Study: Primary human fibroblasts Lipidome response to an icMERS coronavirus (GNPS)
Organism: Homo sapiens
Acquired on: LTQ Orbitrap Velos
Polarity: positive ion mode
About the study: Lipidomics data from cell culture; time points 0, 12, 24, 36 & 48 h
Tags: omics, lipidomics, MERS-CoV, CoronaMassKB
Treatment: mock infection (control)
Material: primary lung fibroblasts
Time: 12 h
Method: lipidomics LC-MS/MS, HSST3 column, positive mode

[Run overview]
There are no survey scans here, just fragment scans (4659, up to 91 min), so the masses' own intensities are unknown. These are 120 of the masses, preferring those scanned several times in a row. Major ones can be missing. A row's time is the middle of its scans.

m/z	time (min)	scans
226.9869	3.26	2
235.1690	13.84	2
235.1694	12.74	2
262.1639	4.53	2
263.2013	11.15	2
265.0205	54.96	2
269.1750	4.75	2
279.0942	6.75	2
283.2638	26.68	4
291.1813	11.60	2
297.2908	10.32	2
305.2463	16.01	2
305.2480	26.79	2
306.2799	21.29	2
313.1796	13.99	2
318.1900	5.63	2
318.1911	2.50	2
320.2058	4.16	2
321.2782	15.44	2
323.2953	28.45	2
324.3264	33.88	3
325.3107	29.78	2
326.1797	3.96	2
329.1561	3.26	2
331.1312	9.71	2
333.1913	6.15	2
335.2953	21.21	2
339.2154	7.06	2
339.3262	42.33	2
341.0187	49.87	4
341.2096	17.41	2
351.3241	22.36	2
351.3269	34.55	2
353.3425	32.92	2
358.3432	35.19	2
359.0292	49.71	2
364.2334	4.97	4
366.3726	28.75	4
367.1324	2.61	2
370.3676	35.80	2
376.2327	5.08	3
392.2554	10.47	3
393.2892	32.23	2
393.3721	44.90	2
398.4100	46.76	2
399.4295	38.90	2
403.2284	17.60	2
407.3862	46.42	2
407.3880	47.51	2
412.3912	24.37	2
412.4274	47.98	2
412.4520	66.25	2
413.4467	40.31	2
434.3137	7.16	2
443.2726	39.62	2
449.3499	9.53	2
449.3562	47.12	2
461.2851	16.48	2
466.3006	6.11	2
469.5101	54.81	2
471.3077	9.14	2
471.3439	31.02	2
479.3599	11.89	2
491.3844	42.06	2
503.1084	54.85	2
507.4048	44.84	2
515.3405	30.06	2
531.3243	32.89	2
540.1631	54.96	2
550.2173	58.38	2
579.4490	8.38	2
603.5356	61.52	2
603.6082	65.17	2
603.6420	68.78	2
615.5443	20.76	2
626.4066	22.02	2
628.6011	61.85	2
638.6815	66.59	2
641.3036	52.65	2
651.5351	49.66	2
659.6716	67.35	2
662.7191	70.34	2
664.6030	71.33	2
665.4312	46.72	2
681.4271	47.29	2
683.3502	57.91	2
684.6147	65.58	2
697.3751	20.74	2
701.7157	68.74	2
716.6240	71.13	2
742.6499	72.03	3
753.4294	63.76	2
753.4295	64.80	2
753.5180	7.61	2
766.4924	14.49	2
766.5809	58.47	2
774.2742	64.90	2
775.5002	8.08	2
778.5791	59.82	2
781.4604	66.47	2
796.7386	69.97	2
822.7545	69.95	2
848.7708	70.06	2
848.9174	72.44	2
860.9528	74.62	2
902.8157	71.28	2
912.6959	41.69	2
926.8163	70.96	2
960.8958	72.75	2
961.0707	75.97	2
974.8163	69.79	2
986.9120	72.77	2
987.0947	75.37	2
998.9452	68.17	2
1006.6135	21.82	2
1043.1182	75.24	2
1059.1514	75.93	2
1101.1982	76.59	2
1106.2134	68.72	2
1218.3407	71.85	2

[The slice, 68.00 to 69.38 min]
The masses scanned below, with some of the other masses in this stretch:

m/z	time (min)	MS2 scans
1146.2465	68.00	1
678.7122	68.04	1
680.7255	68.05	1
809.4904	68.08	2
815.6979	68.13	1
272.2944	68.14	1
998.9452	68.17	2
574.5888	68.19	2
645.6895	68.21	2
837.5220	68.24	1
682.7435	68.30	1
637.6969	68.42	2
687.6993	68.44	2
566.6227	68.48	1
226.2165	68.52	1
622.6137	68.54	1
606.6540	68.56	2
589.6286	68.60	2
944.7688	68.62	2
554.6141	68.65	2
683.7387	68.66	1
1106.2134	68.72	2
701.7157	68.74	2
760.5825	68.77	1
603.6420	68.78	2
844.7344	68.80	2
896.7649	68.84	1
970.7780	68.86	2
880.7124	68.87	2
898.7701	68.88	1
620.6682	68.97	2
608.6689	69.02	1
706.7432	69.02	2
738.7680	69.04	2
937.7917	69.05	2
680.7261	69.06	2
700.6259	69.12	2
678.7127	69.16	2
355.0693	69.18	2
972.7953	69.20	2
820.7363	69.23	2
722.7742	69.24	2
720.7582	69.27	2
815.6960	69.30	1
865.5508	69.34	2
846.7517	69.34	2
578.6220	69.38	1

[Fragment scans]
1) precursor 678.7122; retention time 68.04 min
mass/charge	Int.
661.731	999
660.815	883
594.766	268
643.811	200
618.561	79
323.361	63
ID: Reads as inorganic or metal-containing ion. This scan alone may not settle the call.

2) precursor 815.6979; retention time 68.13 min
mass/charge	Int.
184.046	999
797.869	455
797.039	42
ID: Tentative composition C47H96N2O6P+. This scan alone may not settle the call.

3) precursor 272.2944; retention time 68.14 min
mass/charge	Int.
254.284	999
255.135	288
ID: [M+H]+ of C17H37NO; a weak lead is 1-desoxymethylsphinganine (m17:0), CCCCCCCCCCCCCCCC(O)CN or something close to it.
Peak formulas, by exact mass:
- 254.284 C17H36N+ (H2O lost)

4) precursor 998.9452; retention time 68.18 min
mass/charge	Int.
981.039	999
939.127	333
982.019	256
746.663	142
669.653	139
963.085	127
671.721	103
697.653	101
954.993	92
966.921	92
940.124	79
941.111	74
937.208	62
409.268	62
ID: Tentative composition C65H124NO5+. This scan alone may not settle the call.

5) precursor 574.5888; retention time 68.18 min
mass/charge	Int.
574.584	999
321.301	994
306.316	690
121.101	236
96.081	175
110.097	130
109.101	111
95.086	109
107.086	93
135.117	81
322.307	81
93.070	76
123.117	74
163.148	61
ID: Fragments with one fitting formula: 163.148 C12H19+, 135.117 C10H15+, 123.117 C9H15+, 121.101 C9H13+, 110.097 C7H12N+, 109.101 C8H13+, 107.086 C8H11+, 96.081 C6H10N+, 95.086 C7H11+, 93.070 C7H9+. Formula candidates: C39H76NO+, score 0.14.

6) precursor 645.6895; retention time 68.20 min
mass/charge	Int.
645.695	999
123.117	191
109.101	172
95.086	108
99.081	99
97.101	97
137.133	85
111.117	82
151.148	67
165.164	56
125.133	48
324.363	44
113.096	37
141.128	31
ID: Tentative composition C45H89O+.
Peak formulas, by exact mass:
- 95.086 C7H11+
- 97.101 C7H13+
- 99.081 C6H11O+
- 109.101 C8H13+
- 111.117 C8H15+
- 113.096 C7H13O+
- 123.117 C9H15+
- 125.133 C9H17+
- 137.133 C10H17+
- 141.128 C9H17O+
- 151.148 C11H19+
- 165.164 C12H21+
- 645.695 precursor

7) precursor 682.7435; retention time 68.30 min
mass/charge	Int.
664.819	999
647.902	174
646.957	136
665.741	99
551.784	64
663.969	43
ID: Reads as inorganic or metal-containing ion. This scan alone may not settle the call.

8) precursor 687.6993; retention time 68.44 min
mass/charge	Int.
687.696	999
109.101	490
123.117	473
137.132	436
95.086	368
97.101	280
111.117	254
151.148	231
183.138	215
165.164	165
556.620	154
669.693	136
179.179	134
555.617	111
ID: Fragments with one fitting formula: 165.164 C12H21+, 151.148 C11H19+, 137.132 C10H17+, 123.117 C9H15+, 111.117 C8H15+, 109.101 C8H13+, 97.101 C7H13+, 95.086 C7H11+. Formula candidates: C47H91O2+, score 0.46.

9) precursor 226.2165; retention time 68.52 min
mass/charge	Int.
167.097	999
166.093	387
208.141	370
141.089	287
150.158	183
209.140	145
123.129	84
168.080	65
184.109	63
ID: Tentative composition C14H28NO+. This scan alone may not settle the call. Some main peaks are unassigned, so the spectrum may be mixed.

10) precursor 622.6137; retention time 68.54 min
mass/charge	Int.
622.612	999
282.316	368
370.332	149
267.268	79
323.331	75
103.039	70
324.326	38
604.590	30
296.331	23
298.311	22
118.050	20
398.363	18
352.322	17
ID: Tentative composition C40H80NO3+. This scan alone may not settle the call.
Peak formulas, by exact mass:
- 103.039 C4H7O3+
- 118.050 C4H8NO3+
- 267.268 C18H35O+
- 282.316 C19H40N+
- 296.331 C20H42N+
- 298.311 C19H40NO+
- 323.331 C22H43O+
- 324.326 C21H42NO+
- 352.322 C22H42NO2+
- 370.332 C22H44NO3+
- 398.363 C24H48NO3+
- 622.612 precursor

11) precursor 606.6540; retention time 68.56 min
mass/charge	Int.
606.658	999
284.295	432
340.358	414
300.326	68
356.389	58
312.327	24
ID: Tentative composition C41H84NO+.
Peak formulas, by exact mass:
- 284.295 C18H38NO+
- 300.326 C19H42NO+
- 312.327 C20H42NO+
- 340.358 C22H46NO+
- 356.389 C23H50NO+
- 606.658 precursor
Candidates for C41H83NO [M+H]+, with the chance of each:
- CCCCCCCCCCCCCCCCCCCCCC(=O)NCCCCCCCCCCCCCCCCCCC (in silico) (0.07)
- CCCCCCCCCCCCCCCCCCCCCCCNC(=O)CCCCCCCCCCCCCCCCC (in silico) (0.05)
- not listed (0.88)

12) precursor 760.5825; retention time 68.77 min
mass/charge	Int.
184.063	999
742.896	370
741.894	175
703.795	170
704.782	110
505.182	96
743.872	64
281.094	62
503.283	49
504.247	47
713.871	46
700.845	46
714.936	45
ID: Tentative composition C42H83NO8P+. This scan alone may not settle the call.

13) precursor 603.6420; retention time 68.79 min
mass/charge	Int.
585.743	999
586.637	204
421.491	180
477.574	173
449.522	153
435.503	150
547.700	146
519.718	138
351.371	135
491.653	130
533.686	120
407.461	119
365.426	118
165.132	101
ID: Tentative composition C42H83O+. This scan alone may not settle the call.

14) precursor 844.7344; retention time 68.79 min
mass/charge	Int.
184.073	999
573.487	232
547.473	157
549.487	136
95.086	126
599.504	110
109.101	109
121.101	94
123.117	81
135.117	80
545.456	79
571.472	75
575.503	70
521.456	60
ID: C53H94O6, seen as [M+NH4]+: TG 50:4. Only the total of carbons and double bonds is known. Compound class: triacylglycerol.
Peak formulas, by exact mass:
- 95.086 C7H11+
- 109.101 C8H13+
- 121.101 C9H13+
- 123.117 C9H15+
- 135.117 C10H15+
- 521.456 C33H61O4+
- 545.456 C35H61O4+
- 547.473 C35H63O4+
- 549.487 C35H65O4+
- 571.472 C37H63O4+
- 573.487 C37H65O4+
- 575.503 C37H67O4+
- 599.504 C39H67O4+

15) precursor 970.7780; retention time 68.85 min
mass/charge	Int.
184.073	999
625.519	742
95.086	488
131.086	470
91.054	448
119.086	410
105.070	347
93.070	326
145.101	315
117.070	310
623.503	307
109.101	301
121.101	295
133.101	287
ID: Fragments with one fitting formula: 145.101 C11H13+, 133.101 C10H13+, 131.086 C10H11+, 121.101 C9H13+, 119.086 C9H11+, 117.070 C9H9+, 109.101 C8H13+, 105.070 C8H9+, 95.086 C7H11+, 93.070 C7H9+, 91.054 C7H7+. Commonly read as 91.054 (benzyl or tropylium), though other structures fit.

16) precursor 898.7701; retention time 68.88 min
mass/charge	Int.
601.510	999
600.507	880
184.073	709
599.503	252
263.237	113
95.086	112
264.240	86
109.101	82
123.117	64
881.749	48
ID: Fragments with one fitting formula: 123.117 C9H15+, 109.101 C8H13+, 95.086 C7H11+.

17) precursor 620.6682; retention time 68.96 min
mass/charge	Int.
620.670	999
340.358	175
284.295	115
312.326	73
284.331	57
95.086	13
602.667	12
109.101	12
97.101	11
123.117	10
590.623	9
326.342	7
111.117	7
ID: C42H86NO+; most likely C42H85NO as [M+H]+. No structure assigned.
Peak formulas, by exact mass:
- 95.086 C7H11+
- 97.101 C7H13+
- 109.101 C8H13+
- 111.117 C8H15+
- 123.117 C9H15+
- 284.295 C18H38NO+
- 284.331 C19H42N+
- 312.326 C20H42NO+
- 326.342 C21H44NO+
- 340.358 C22H46NO+
- 590.623 C40H80NO+ (C2H6 lost)
- 620.670 precursor
Candidates for C42H85NO [M+H]+, with the chance of each:
- N-icosyldocosanamide, CCCCCCCCCCCCCCCCCCCCCC(=O)NCCCCCCCCCCCCCCCCCCCC (0.10)
- N-tetracosyloctadecanamide, CCCCCCCCCCCCCCCCCCCCCCCCNC(=O)CCCCCCCCCCCCCCCCC (0.08)
- N-docosylicosanamide, CCCCCCCCCCCCCCCCCCCCCCNC(=O)CCCCCCCCCCCCCCCCCCC (0.04)
- not listed (0.78)

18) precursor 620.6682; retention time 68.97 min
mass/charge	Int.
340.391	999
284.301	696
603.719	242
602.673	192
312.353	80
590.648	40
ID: Tentative composition C42H86NO+. This scan alone may not settle the call.

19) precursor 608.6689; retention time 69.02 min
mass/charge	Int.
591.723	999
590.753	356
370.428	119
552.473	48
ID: Tentative composition C41H86NO+. This scan alone may not settle the call.

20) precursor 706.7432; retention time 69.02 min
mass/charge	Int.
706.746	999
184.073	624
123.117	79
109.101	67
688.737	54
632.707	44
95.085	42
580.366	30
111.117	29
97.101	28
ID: Fragments with one fitting formula: 123.117 C9H15+, 109.101 C8H13+, 95.085 C7H11+.

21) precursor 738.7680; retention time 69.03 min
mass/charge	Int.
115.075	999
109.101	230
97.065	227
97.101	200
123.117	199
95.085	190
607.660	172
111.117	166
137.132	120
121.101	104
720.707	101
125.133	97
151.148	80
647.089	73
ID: Fragments with one fitting formula: 151.148 C11H19+, 137.132 C10H17+, 125.133 C9H17+, 123.117 C9H15+, 121.101 C9H13+, 111.117 C8H15+, 109.101 C8H13+, 97.101 C7H13+, 95.085 C7H11+. Formula candidates: C48H100NO3+, score 0.38.

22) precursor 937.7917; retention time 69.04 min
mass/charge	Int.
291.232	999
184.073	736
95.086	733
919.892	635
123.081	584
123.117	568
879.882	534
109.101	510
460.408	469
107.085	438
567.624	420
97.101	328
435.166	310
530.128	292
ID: Fragments with one fitting formula: 123.117 C9H15+, 109.101 C8H13+, 97.101 C7H13+, 95.086 C7H11+.

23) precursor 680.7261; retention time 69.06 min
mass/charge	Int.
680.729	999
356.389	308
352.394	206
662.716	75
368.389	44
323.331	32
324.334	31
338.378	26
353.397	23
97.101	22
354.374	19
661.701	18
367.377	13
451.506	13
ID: Reads as inorganic or metal-containing ion. This scan alone may not settle the call.

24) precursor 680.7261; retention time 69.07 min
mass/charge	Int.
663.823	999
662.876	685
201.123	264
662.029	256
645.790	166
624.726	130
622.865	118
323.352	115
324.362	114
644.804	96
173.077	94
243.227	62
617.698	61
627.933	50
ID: Reads as inorganic or metal-containing ion.

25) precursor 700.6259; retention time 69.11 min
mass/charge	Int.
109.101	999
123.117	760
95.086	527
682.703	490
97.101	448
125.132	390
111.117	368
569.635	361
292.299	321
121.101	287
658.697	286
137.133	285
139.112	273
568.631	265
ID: Fragments with one fitting formula: 137.133 C10H17+, 125.132 C9H17+, 123.117 C9H15+, 121.101 C9H13+, 111.117 C8H15+, 109.101 C8H13+, 97.101 C7H13+, 95.086 C7H11+. Formula candidates: C45H82NO4+, score 0.36.

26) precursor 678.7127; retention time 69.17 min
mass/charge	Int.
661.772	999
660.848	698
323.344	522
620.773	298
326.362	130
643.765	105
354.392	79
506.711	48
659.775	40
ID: Reads as inorganic or metal-containing ion.

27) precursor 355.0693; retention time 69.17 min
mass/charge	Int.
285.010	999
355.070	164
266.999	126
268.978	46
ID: Reads as siloxane background ion.

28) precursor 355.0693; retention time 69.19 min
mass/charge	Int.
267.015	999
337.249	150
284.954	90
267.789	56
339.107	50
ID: Reads as siloxane background ion. This scan alone may not settle the call.

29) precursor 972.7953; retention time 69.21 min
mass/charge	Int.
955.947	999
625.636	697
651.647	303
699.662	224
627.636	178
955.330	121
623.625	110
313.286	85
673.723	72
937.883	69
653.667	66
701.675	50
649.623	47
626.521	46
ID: Tentative composition C63H106NO6+. This scan alone may not settle the call.
Peak formulas, by exact mass:
- 627.636 C43H81NO+•
- 651.647 C46H83O+
- 673.723 C47H93O+
- 699.662 C47H87O3+

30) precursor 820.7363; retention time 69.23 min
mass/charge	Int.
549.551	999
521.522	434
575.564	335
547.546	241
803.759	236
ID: Tentative composition C51H98NO6+. This scan alone may not settle the call.
Peak formulas, by exact mass:
- 547.546 C37H71O2+

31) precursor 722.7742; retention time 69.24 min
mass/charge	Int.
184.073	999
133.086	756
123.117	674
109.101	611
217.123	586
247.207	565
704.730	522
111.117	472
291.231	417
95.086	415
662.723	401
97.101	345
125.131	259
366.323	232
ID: Fragments with one fitting formula: 123.117 C9H15+, 111.117 C8H15+, 109.101 C8H13+, 97.101 C7H13+, 95.086 C7H11+.

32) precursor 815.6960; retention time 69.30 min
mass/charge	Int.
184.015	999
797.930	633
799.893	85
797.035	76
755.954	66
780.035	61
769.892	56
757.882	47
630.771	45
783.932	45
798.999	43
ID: Tentative composition C47H96N2O6P+. This scan alone may not settle the call.
Peak formulas, by exact mass:
- 184.015 C7H7NO3P+

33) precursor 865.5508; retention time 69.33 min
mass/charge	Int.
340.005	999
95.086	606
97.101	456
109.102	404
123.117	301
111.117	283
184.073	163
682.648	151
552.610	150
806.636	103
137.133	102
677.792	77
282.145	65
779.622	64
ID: Fragments with one fitting formula: 137.133 C10H17+, 123.117 C9H15+, 111.117 C8H15+, 109.102 C8H13+, 97.101 C7H13+, 95.086 C7H11+.

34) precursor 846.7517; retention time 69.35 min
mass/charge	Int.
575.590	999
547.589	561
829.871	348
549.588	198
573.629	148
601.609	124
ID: Ion formula C53H100NO6+; adduct and structure open. This scan alone may not settle the call.

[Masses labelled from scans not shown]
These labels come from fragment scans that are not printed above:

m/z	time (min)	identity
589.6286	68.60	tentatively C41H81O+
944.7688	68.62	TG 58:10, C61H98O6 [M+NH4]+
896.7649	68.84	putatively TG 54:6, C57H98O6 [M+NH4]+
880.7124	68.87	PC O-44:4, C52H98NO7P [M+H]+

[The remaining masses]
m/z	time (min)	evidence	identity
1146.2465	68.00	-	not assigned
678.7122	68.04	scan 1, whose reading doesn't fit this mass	not assigned
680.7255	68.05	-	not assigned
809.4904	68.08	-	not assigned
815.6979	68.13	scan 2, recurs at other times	tentatively C47H96N2O6P+ (perhaps background, or a peak's tail)
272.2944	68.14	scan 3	tentatively 1-desoxymethylsphinganine (m17:0) or an isomer, C17H37NO [M+H]+
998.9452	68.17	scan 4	tentatively C65H124NO5+
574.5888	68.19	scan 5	not assigned
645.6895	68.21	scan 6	tentatively C45H89O+
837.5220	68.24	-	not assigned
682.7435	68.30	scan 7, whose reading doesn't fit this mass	not assigned
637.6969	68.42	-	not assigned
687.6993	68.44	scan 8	not assigned
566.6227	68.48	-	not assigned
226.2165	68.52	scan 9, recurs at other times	tentatively C14H28NO+ (the spectrum may be mixed) (perhaps background, or a peak's tail)
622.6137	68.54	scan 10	tentatively C40H80NO3+
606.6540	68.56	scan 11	tentatively C41H84NO+
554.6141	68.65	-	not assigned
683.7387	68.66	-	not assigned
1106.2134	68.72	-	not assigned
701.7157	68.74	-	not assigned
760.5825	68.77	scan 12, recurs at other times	tentatively C42H83NO8P+ (perhaps background, or a peak's tail)
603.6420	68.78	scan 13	tentatively C42H83O+
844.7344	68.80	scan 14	putatively TG 50:4, C53H94O6 [M+NH4]+
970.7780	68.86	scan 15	not assigned
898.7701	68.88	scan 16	not assigned
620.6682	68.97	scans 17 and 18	probably C42H85NO [M+H]+
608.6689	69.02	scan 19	tentatively C41H86NO+
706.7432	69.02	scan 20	not assigned
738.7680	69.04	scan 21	not assigned
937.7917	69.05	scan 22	not assigned
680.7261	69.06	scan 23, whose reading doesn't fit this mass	not assigned
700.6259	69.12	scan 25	not assigned
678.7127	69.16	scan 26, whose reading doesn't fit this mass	not assigned
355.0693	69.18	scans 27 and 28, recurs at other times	probably a siloxane background ion (perhaps background, or a peak's tail)
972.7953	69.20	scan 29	tentatively C63H106NO6+
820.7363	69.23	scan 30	tentatively C51H98NO6+
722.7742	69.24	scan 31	not assigned
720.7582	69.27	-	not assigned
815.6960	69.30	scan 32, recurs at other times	tentatively C47H96N2O6P+ (perhaps background, or a peak's tail)
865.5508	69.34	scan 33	not assigned
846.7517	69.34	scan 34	probably C53H100NO6+
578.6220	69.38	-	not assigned